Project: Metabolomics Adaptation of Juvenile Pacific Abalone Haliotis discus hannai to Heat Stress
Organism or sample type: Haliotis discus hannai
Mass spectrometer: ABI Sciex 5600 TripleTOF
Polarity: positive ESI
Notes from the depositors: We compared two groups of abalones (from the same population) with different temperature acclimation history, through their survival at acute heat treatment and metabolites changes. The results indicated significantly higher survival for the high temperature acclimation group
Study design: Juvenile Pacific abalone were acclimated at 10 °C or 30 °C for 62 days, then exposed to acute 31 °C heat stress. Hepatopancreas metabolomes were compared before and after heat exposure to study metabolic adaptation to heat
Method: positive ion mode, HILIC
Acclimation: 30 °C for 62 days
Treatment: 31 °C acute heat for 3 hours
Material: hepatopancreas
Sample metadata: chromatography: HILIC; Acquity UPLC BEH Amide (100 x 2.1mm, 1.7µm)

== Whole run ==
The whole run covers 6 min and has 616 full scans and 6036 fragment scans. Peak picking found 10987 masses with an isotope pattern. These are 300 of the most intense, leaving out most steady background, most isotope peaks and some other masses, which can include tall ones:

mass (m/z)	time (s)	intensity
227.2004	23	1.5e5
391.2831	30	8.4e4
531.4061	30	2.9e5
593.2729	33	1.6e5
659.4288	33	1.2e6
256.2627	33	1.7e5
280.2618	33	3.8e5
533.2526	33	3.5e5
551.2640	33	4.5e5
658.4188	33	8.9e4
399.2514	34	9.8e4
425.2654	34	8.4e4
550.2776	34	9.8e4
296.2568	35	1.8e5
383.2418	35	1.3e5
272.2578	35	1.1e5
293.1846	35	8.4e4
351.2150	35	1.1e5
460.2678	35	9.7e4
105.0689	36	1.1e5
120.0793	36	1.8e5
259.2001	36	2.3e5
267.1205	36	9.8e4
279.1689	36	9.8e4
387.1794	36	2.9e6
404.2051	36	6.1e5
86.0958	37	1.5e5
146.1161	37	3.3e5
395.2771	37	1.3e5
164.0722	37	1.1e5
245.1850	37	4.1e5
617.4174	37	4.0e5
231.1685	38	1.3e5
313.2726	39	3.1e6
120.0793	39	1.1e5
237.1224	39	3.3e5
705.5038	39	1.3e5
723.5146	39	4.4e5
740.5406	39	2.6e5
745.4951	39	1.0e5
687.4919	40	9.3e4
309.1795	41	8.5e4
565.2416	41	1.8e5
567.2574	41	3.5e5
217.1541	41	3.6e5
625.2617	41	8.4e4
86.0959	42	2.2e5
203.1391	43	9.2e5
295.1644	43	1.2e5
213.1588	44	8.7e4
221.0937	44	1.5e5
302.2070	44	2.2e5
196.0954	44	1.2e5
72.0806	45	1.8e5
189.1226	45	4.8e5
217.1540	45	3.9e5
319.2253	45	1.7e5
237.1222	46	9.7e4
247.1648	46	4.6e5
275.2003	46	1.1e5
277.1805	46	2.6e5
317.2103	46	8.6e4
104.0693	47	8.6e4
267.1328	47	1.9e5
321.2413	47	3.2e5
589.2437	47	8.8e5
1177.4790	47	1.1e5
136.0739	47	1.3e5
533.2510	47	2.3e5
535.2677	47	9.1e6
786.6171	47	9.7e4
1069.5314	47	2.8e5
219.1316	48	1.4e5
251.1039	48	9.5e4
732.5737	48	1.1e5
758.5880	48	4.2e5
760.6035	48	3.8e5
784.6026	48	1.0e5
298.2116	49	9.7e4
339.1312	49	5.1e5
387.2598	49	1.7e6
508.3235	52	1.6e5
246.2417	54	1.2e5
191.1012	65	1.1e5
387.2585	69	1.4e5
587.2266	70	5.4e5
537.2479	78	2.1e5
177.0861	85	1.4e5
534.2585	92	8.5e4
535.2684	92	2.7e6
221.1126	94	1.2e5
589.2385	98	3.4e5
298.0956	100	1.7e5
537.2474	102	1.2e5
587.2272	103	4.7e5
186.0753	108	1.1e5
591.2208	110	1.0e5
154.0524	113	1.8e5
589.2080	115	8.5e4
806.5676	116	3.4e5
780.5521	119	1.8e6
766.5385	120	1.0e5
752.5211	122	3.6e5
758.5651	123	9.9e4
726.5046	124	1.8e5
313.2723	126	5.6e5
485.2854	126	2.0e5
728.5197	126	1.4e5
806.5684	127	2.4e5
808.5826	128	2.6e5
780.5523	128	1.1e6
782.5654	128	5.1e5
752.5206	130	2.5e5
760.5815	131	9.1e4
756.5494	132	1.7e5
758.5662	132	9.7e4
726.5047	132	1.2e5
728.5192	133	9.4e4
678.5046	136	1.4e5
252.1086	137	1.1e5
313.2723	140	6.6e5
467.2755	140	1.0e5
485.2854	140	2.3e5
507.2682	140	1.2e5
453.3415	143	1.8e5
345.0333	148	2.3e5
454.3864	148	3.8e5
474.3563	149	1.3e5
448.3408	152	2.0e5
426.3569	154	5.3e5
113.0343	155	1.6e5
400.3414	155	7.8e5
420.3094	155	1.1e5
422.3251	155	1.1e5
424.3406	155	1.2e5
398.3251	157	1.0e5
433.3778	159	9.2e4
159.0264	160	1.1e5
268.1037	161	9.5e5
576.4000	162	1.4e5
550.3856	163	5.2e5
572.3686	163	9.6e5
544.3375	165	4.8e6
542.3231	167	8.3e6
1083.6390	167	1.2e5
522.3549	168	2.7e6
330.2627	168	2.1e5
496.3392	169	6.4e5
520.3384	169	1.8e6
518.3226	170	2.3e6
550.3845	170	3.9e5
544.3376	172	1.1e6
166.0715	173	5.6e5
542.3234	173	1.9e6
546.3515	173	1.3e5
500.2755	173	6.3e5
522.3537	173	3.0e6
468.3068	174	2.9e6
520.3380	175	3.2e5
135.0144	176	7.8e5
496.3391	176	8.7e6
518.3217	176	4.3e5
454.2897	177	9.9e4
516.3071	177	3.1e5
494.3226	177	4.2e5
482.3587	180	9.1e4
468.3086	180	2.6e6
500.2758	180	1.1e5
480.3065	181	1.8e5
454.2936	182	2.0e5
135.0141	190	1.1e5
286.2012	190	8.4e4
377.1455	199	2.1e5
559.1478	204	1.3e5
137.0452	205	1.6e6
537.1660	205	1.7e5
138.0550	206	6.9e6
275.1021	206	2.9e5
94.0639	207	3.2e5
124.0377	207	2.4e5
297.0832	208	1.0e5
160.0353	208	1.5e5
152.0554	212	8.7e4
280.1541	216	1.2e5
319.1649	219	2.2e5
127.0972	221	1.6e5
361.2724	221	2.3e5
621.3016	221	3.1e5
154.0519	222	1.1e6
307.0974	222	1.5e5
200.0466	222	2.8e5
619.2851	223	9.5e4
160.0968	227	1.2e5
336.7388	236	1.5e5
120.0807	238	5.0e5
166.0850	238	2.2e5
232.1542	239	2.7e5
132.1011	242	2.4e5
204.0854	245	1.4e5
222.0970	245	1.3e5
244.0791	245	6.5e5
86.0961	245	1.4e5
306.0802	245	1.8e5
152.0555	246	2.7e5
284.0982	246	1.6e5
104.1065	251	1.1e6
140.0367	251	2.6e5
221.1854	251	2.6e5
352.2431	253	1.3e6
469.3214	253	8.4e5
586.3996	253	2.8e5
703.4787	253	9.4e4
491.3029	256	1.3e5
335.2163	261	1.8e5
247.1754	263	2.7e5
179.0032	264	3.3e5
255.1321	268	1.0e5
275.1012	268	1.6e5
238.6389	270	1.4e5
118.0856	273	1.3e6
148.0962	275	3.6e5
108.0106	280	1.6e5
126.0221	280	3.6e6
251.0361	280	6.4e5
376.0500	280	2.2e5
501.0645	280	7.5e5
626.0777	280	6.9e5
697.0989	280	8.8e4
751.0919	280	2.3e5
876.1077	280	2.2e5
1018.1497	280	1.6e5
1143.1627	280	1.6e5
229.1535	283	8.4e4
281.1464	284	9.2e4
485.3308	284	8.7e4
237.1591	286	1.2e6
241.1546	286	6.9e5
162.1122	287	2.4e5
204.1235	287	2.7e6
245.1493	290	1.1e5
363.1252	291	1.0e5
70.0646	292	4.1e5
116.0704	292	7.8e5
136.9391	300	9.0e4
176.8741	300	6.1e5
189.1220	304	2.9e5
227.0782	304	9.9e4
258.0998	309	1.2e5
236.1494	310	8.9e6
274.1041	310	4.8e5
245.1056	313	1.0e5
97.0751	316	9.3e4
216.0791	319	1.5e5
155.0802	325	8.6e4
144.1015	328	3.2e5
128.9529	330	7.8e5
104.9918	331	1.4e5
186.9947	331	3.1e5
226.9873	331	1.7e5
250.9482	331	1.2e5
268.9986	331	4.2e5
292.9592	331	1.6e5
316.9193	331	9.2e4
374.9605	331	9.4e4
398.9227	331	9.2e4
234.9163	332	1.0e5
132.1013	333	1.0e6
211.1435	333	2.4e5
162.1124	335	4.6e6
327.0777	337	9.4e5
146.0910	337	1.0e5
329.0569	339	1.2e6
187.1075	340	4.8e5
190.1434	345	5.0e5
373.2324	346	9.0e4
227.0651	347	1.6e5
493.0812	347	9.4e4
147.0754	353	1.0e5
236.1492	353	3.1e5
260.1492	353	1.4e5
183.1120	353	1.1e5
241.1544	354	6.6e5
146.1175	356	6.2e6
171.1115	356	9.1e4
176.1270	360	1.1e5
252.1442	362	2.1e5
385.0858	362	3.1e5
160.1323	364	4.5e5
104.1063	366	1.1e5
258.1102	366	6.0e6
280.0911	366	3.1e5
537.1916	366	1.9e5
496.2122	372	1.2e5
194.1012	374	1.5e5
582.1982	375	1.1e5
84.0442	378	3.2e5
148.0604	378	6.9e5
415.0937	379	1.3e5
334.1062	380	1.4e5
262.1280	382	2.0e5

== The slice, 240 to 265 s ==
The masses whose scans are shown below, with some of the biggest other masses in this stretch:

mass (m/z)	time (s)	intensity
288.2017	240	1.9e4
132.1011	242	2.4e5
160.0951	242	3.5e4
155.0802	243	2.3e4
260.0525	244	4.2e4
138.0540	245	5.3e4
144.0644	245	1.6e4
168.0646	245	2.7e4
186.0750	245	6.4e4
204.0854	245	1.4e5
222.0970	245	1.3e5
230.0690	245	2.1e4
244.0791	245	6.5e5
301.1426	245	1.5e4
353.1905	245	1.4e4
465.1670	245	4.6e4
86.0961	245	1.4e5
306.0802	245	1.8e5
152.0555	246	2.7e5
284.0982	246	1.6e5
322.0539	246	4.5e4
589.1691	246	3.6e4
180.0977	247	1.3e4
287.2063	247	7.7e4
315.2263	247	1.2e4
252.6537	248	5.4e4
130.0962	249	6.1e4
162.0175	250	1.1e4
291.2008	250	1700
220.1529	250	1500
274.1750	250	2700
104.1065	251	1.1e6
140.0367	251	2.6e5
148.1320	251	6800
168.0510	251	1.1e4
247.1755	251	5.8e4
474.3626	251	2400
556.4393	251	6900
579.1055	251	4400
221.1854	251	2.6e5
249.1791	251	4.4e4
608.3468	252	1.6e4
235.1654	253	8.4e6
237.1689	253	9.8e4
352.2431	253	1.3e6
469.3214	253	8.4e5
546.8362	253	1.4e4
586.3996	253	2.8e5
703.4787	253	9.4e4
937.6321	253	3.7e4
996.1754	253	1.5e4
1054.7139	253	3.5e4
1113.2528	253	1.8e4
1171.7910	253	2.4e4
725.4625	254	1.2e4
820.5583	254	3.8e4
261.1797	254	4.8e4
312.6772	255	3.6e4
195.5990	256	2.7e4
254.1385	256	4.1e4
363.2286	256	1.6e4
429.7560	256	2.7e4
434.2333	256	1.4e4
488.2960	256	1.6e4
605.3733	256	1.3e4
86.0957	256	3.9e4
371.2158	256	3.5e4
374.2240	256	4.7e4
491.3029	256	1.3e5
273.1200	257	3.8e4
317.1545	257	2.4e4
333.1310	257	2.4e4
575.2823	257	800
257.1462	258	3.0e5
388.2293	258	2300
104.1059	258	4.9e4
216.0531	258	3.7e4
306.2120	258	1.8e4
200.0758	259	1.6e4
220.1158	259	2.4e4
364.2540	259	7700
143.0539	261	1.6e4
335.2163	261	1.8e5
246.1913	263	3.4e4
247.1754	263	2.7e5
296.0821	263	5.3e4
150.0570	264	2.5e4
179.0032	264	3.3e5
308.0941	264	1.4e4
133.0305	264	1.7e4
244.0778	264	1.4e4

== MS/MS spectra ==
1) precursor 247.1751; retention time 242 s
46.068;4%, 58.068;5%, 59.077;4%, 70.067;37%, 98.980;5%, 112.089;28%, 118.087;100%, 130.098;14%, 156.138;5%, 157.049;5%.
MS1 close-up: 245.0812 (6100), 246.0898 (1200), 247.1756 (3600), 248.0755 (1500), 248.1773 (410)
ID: Small ions: 118.087 C5H12NO2+. Ranked ion formulas (unconfirmed): C10H23N4O3+ 0.26.

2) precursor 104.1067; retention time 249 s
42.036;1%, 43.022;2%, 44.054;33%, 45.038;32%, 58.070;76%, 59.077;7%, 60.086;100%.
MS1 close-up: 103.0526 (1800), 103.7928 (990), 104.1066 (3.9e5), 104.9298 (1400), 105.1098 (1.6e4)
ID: Tentative composition C5H14NO+. Another ion of the same compound would help confirm this. Much of the strong signal is not assigned to this ion.

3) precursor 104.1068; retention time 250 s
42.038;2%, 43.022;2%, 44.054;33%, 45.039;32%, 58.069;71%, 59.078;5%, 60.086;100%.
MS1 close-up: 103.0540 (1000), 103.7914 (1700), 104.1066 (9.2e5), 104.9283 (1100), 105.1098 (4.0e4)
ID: Tentative composition C5H14NO+. This spectrum alone may not be enough to confirm it. Much of the strong signal is not assigned to this ion.

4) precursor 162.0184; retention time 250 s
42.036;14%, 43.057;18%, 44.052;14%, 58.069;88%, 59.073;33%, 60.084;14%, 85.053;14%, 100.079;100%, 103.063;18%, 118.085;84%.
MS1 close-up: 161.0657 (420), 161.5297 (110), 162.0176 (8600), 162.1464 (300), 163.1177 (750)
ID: Composition C3H9NNaO3S+; not identified further. Another ion of the same compound would help confirm this. Much of the strong signal is not assigned to this ion.

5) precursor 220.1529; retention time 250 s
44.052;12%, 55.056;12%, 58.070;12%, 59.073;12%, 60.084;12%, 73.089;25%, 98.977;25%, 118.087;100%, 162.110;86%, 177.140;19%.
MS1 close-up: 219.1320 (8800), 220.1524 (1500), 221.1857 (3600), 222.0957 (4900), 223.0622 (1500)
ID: Small ions: 118.087 C5H12NO2+.

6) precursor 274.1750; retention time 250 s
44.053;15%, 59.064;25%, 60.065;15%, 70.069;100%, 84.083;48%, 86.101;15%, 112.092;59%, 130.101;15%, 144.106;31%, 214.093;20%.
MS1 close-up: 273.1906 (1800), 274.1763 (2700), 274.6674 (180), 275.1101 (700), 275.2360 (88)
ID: Not annotated.

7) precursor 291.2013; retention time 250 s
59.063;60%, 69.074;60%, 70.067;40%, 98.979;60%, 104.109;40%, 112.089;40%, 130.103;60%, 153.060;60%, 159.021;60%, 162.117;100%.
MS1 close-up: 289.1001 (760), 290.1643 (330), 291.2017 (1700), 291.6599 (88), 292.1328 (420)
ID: Small ions: 104.109 C5H14NO+, 70.067 C4H8N+. Often a marker: 104.109 (choline), 70.067 (proline immonium); isomers are possible.

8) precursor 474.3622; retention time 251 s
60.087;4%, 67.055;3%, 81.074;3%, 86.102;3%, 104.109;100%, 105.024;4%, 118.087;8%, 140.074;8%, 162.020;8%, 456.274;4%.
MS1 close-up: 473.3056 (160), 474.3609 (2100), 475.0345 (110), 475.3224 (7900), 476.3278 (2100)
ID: Small ions: 118.087 C5H12NO2+, 104.109 C5H14NO+. Often a marker: 104.109 (choline); isomers are possible.

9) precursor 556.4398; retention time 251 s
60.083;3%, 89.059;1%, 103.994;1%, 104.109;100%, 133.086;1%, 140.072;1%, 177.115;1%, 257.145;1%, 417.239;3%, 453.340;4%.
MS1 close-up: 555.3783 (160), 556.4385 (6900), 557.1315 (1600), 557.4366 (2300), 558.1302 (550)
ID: Tentative composition C28H62NO9+. This spectrum alone may not be enough to confirm it. (p = 0.78)

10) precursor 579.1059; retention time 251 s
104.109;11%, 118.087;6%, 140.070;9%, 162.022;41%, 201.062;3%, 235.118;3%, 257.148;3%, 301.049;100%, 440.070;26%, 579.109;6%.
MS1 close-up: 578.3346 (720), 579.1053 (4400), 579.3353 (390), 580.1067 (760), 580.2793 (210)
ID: Small ions: 118.087 C5H12NO2+, 104.109 C5H14NO+. Ranked ion formulas (unconfirmed): C17H28N2O18P+ 0.12.

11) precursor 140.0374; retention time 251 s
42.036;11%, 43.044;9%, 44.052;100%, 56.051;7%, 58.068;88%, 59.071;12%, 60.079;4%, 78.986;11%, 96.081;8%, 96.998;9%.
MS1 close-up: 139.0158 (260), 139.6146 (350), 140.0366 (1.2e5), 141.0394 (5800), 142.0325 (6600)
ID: Composition C3H10NO3S+; not identified further. Much of the strong signal is not assigned to this ion.

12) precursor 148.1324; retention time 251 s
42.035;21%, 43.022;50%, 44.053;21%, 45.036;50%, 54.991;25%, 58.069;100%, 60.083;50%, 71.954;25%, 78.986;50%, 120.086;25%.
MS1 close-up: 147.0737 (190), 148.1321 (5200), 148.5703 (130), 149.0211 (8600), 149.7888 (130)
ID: Tentative composition C7H18NO2+. Much of the strong signal is not assigned to this ion.

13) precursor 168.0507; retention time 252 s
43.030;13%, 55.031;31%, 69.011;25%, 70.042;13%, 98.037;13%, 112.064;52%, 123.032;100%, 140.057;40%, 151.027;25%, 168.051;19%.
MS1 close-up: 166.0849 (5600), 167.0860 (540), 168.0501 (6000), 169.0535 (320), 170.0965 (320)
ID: C5H6N5O2+; most likely C5H5N5O2 as [M+H]+. No structure assigned. (p = 0.93).
Ranked candidates for C5H5N5O2 [M+H]+:
  0.32 8-Hydroxy-guanine, Nc1nc(=O)c2[nH]c(=O)[nH]c2[nH]1
  0.05 2,8-Dihydroxyadenine, Nc1nc(O)nc2nc(O)[nH]c12
  0.63 not listed

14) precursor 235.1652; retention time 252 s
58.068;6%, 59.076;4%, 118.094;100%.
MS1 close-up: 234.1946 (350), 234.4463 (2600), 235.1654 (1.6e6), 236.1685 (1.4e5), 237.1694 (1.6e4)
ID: Tentative composition C10H23N2O4+. Another ion of the same compound would help confirm this.

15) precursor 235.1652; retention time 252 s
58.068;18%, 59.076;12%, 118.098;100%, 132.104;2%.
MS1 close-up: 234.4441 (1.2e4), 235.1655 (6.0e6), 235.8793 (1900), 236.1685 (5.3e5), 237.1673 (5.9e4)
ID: Tentative composition C10H23N2O4+. Another ion of the same compound would help confirm this.

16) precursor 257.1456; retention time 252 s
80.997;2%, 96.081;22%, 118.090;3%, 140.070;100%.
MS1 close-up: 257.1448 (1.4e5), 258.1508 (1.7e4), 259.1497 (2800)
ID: Tentative composition C10H22N2NaO4+. (p = 0.82)

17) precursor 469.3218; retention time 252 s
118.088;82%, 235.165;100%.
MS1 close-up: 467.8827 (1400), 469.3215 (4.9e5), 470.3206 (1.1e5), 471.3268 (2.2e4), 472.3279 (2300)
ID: Tentative composition C20H45N4O8+. (p = 0.65)

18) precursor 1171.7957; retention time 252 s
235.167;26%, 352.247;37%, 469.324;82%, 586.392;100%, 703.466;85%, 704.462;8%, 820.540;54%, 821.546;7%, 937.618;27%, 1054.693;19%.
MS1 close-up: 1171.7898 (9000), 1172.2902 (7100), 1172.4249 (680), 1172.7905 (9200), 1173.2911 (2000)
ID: Reads as multiply charged ion. Another ion of the same compound would help confirm this. (p = 0.90)

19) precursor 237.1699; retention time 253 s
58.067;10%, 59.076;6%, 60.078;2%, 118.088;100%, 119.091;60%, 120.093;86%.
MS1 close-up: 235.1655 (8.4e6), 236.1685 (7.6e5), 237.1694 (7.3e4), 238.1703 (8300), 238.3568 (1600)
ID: The ion at 119.091 would be the monomer if this is a proton-bound dimer. Small ions: 58.067 C3H8N+.

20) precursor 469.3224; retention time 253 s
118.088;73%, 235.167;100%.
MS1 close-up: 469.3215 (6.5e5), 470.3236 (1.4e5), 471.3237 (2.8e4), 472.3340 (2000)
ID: Tentative composition C20H45N4O8+. (p = 0.65)

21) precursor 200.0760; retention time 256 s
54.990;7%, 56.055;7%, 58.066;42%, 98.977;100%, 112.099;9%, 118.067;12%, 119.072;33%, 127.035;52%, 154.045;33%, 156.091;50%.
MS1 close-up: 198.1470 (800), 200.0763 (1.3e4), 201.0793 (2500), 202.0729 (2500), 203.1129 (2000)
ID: Small ions: 58.066 C3H8N+.

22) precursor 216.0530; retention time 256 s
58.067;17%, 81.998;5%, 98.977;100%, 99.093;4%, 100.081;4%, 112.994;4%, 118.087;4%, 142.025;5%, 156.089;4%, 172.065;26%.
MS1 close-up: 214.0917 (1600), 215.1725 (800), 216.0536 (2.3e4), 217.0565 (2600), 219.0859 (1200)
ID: Neutral losses: CO2 to 172.065. Small ions: 58.067 C3H8N+.

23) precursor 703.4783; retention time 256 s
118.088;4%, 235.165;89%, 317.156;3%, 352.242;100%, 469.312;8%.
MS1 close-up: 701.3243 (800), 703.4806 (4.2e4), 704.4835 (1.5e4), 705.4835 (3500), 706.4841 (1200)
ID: The ion at 352.242 would be the monomer if this is a proton-bound dimer. Ranked ion formulas (unconfirmed): C40H68N2O6P+ 0.10.

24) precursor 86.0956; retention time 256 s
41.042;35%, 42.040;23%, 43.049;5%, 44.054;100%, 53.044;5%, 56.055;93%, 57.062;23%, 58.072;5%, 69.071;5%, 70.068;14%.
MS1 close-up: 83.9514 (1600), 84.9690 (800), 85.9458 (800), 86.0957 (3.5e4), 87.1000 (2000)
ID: Tentative composition C5H12N+. A better scan would help confirm this. Much of the strong signal is not assigned to this ion.

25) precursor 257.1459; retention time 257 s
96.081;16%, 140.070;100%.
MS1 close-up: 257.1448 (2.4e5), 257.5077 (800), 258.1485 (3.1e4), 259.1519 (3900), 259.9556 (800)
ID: Tentative composition C10H22N2NaO4+. (p = 0.82)

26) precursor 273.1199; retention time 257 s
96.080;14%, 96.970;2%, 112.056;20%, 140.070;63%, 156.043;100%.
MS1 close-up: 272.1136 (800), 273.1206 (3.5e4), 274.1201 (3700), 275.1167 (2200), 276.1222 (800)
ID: Comes out with scan 16, and together they fit one molecule, C10H22N2O4, as [M+Na]+ there and [M+K]+ here. From this scan alone: Tentative composition C13H18N2NaO3+. (p = 0.53)

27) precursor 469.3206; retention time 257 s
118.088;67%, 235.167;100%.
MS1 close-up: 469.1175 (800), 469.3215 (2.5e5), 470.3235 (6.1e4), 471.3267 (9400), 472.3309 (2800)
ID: Tentative composition C20H45N4O8+. (p = 0.65)

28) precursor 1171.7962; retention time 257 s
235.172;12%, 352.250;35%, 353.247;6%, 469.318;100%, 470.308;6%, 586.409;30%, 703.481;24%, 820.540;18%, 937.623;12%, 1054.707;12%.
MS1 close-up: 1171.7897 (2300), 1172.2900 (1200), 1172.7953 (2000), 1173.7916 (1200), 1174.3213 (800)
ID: Reads as multiply charged ion. Another ion of the same compound would help confirm this. (p = 0.90)

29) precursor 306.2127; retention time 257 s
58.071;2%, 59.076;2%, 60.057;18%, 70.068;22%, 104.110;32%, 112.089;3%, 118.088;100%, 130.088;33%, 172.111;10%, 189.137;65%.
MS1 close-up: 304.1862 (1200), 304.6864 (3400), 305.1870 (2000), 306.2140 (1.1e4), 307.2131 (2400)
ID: Small ions: 118.088 C5H12NO2+.

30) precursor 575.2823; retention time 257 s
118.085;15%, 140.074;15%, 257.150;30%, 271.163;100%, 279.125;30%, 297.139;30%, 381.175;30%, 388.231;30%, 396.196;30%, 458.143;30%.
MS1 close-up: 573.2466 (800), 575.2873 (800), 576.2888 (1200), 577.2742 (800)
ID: Unassigned.

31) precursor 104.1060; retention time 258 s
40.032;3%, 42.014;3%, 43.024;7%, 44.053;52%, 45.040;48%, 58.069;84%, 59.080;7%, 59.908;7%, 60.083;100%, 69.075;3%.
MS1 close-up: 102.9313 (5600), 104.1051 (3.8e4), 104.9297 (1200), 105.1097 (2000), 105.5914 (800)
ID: Tentative composition C5H14NO+. Another ion of the same compound would help confirm this. Much of the strong signal is not assigned to this ion.

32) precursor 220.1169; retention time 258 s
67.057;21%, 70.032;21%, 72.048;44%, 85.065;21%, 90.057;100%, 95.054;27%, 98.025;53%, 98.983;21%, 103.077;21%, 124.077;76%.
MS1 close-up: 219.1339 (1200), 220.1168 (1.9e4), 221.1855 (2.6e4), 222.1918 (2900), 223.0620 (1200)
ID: Tentative composition C9H18NO5+. This spectrum alone may not be enough to confirm it. Much of the strong signal is not assigned to this ion.

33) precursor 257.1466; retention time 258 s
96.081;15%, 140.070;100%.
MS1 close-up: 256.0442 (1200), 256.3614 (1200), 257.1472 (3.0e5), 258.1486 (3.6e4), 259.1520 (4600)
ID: Tentative composition C10H22N2NaO4+. (p = 0.82)

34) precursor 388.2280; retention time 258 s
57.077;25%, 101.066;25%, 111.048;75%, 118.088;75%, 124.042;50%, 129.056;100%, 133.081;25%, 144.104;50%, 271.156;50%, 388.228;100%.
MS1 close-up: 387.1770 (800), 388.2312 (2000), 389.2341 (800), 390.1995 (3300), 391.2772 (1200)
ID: Small ions: 118.088 C5H12NO2+.

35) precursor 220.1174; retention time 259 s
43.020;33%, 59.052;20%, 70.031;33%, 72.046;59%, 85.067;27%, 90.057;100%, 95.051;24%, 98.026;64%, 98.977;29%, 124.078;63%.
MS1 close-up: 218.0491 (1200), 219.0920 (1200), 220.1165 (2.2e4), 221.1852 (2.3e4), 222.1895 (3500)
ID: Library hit: pantothenic acid; C9H17NO5; [M+H]+; CC(C)(CO)C(O)C(=O)NCCC(=O)O. (Organic oxygen compounds / Organooxygen compounds)

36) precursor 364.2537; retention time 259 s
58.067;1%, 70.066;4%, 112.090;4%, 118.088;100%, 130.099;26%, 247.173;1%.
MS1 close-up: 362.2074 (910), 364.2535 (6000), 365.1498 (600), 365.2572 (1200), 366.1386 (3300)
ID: Small ions: 118.088 C5H12NO2+. Ranked ion formulas (unconfirmed): C18H38NO4S+ 0.08.

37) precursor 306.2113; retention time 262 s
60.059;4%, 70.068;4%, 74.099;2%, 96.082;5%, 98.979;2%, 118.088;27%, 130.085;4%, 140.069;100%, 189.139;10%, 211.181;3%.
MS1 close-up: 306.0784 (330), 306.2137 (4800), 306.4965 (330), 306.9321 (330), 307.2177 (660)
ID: Small ions: 118.088 C5H12NO2+, 96.082 C6H10N+.

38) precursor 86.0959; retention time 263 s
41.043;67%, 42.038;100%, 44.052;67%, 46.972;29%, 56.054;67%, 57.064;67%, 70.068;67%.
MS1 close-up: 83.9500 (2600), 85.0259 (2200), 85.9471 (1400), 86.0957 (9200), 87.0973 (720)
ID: Tentative composition C5H12N+. Much of the strong signal is not assigned to this ion.

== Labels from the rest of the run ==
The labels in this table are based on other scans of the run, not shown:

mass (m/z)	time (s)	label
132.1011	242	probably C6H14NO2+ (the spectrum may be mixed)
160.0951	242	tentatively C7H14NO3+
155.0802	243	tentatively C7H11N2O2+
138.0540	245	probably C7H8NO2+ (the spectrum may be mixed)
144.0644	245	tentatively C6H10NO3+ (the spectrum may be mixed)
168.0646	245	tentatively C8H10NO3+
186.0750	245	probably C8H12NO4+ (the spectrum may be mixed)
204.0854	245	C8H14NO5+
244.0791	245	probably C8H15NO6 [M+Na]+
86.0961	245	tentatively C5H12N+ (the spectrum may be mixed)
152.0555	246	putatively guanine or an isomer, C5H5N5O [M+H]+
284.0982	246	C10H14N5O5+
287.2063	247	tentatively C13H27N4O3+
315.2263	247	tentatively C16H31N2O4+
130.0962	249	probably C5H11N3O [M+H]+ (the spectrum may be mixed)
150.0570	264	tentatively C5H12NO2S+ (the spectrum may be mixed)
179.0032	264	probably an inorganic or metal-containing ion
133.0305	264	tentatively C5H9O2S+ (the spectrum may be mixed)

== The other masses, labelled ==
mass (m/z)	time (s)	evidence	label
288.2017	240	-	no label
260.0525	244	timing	probably [M+K]+ of the molecule that gives 244.0791 (C8H15NO6)
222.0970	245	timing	probably [M+H]+ of the molecule that gives 244.0791 (C8H15NO6)
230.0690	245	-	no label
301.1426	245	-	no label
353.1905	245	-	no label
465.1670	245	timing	probably [2M+Na]+ of the molecule that gives 244.0791 (C8H15NO6)
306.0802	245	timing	probably [M+Na]+ of the molecule that gives 284.0982 (C10H13N5O5)
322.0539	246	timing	probably [M+K]+ of the molecule that gives 284.0982 (C10H13N5O5)
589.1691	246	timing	probably [2M+Na]+ of the molecule that gives 284.0982 (C10H13N5O5)
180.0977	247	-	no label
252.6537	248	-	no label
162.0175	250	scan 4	probably C3H9NNaO3S+ (the spectrum may be mixed)
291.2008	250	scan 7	no label
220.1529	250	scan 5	no label
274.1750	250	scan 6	no label
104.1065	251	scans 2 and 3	tentatively C5H14NO+ (the spectrum may be mixed)
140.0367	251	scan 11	probably C3H10NO3S+ (the spectrum may be mixed)
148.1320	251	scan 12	tentatively C7H18NO2+ (the spectrum may be mixed)
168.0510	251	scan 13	probably C5H5N5O2 [M+H]+
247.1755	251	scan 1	no label
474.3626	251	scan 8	no label
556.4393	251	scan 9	tentatively C28H62NO9+
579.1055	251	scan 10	no label
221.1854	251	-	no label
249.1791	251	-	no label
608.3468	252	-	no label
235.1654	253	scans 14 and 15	tentatively C10H23N2O4+
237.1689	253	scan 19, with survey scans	probably an isotope peak of 235.1654
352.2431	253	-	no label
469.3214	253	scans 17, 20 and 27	tentatively C20H45N4O8+
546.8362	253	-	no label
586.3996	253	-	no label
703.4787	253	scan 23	no label
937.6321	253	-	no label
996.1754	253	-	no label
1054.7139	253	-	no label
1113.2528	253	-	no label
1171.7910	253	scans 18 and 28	probably a multiply charged ion
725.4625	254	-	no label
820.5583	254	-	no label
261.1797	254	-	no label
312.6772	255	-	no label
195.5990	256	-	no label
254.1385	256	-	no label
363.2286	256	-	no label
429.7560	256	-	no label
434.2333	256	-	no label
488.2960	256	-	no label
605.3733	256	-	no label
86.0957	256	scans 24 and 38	tentatively C5H12N+ (the spectrum may be mixed)
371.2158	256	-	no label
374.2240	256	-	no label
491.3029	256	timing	probably [2M+Na]+ of the molecule that gives 257.1462 (tentatively C10H22N2O4)
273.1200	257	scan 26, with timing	tentatively C13H18N2NaO3+, though it may just be [M+K]+ of the molecule that gives 257.1462 (tentatively C10H22N2O4)
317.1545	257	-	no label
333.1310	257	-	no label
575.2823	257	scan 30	no label
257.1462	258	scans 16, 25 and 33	tentatively C10H22N2NaO4+, which with 491.3029 fits [M+Na]+ of C10H22N2O4
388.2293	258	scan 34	no label
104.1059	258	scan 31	tentatively C5H14NO+ (the spectrum may be mixed)
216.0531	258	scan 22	no label
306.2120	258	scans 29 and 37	no label
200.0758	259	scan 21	no label
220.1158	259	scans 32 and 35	putatively pantothenic acid, C9H17NO5 [M+H]+
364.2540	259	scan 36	no label
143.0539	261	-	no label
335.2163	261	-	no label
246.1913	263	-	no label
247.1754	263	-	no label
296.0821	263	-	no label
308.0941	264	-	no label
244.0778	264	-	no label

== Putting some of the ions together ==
- At 245 s, 4 masses probably come from one molecule, C8H15NO6: 244.0791 [M+Na]+, 222.0970 [M+H]+, 260.0525 [M+K]+ and 465.1670 [2M+Na]+.
- At 246 s, 4 masses probably come from one molecule, C10H13N5O5: 284.0982 [M+H]+, 306.0802 [M+Na]+, 322.0539 [M+K]+ and 589.1691 [2M+Na]+.
- At 258 s, 2 masses probably come from one molecule, C10H22N2O4: 257.1462 [M+Na]+ and 491.3029 [2M+Na]+.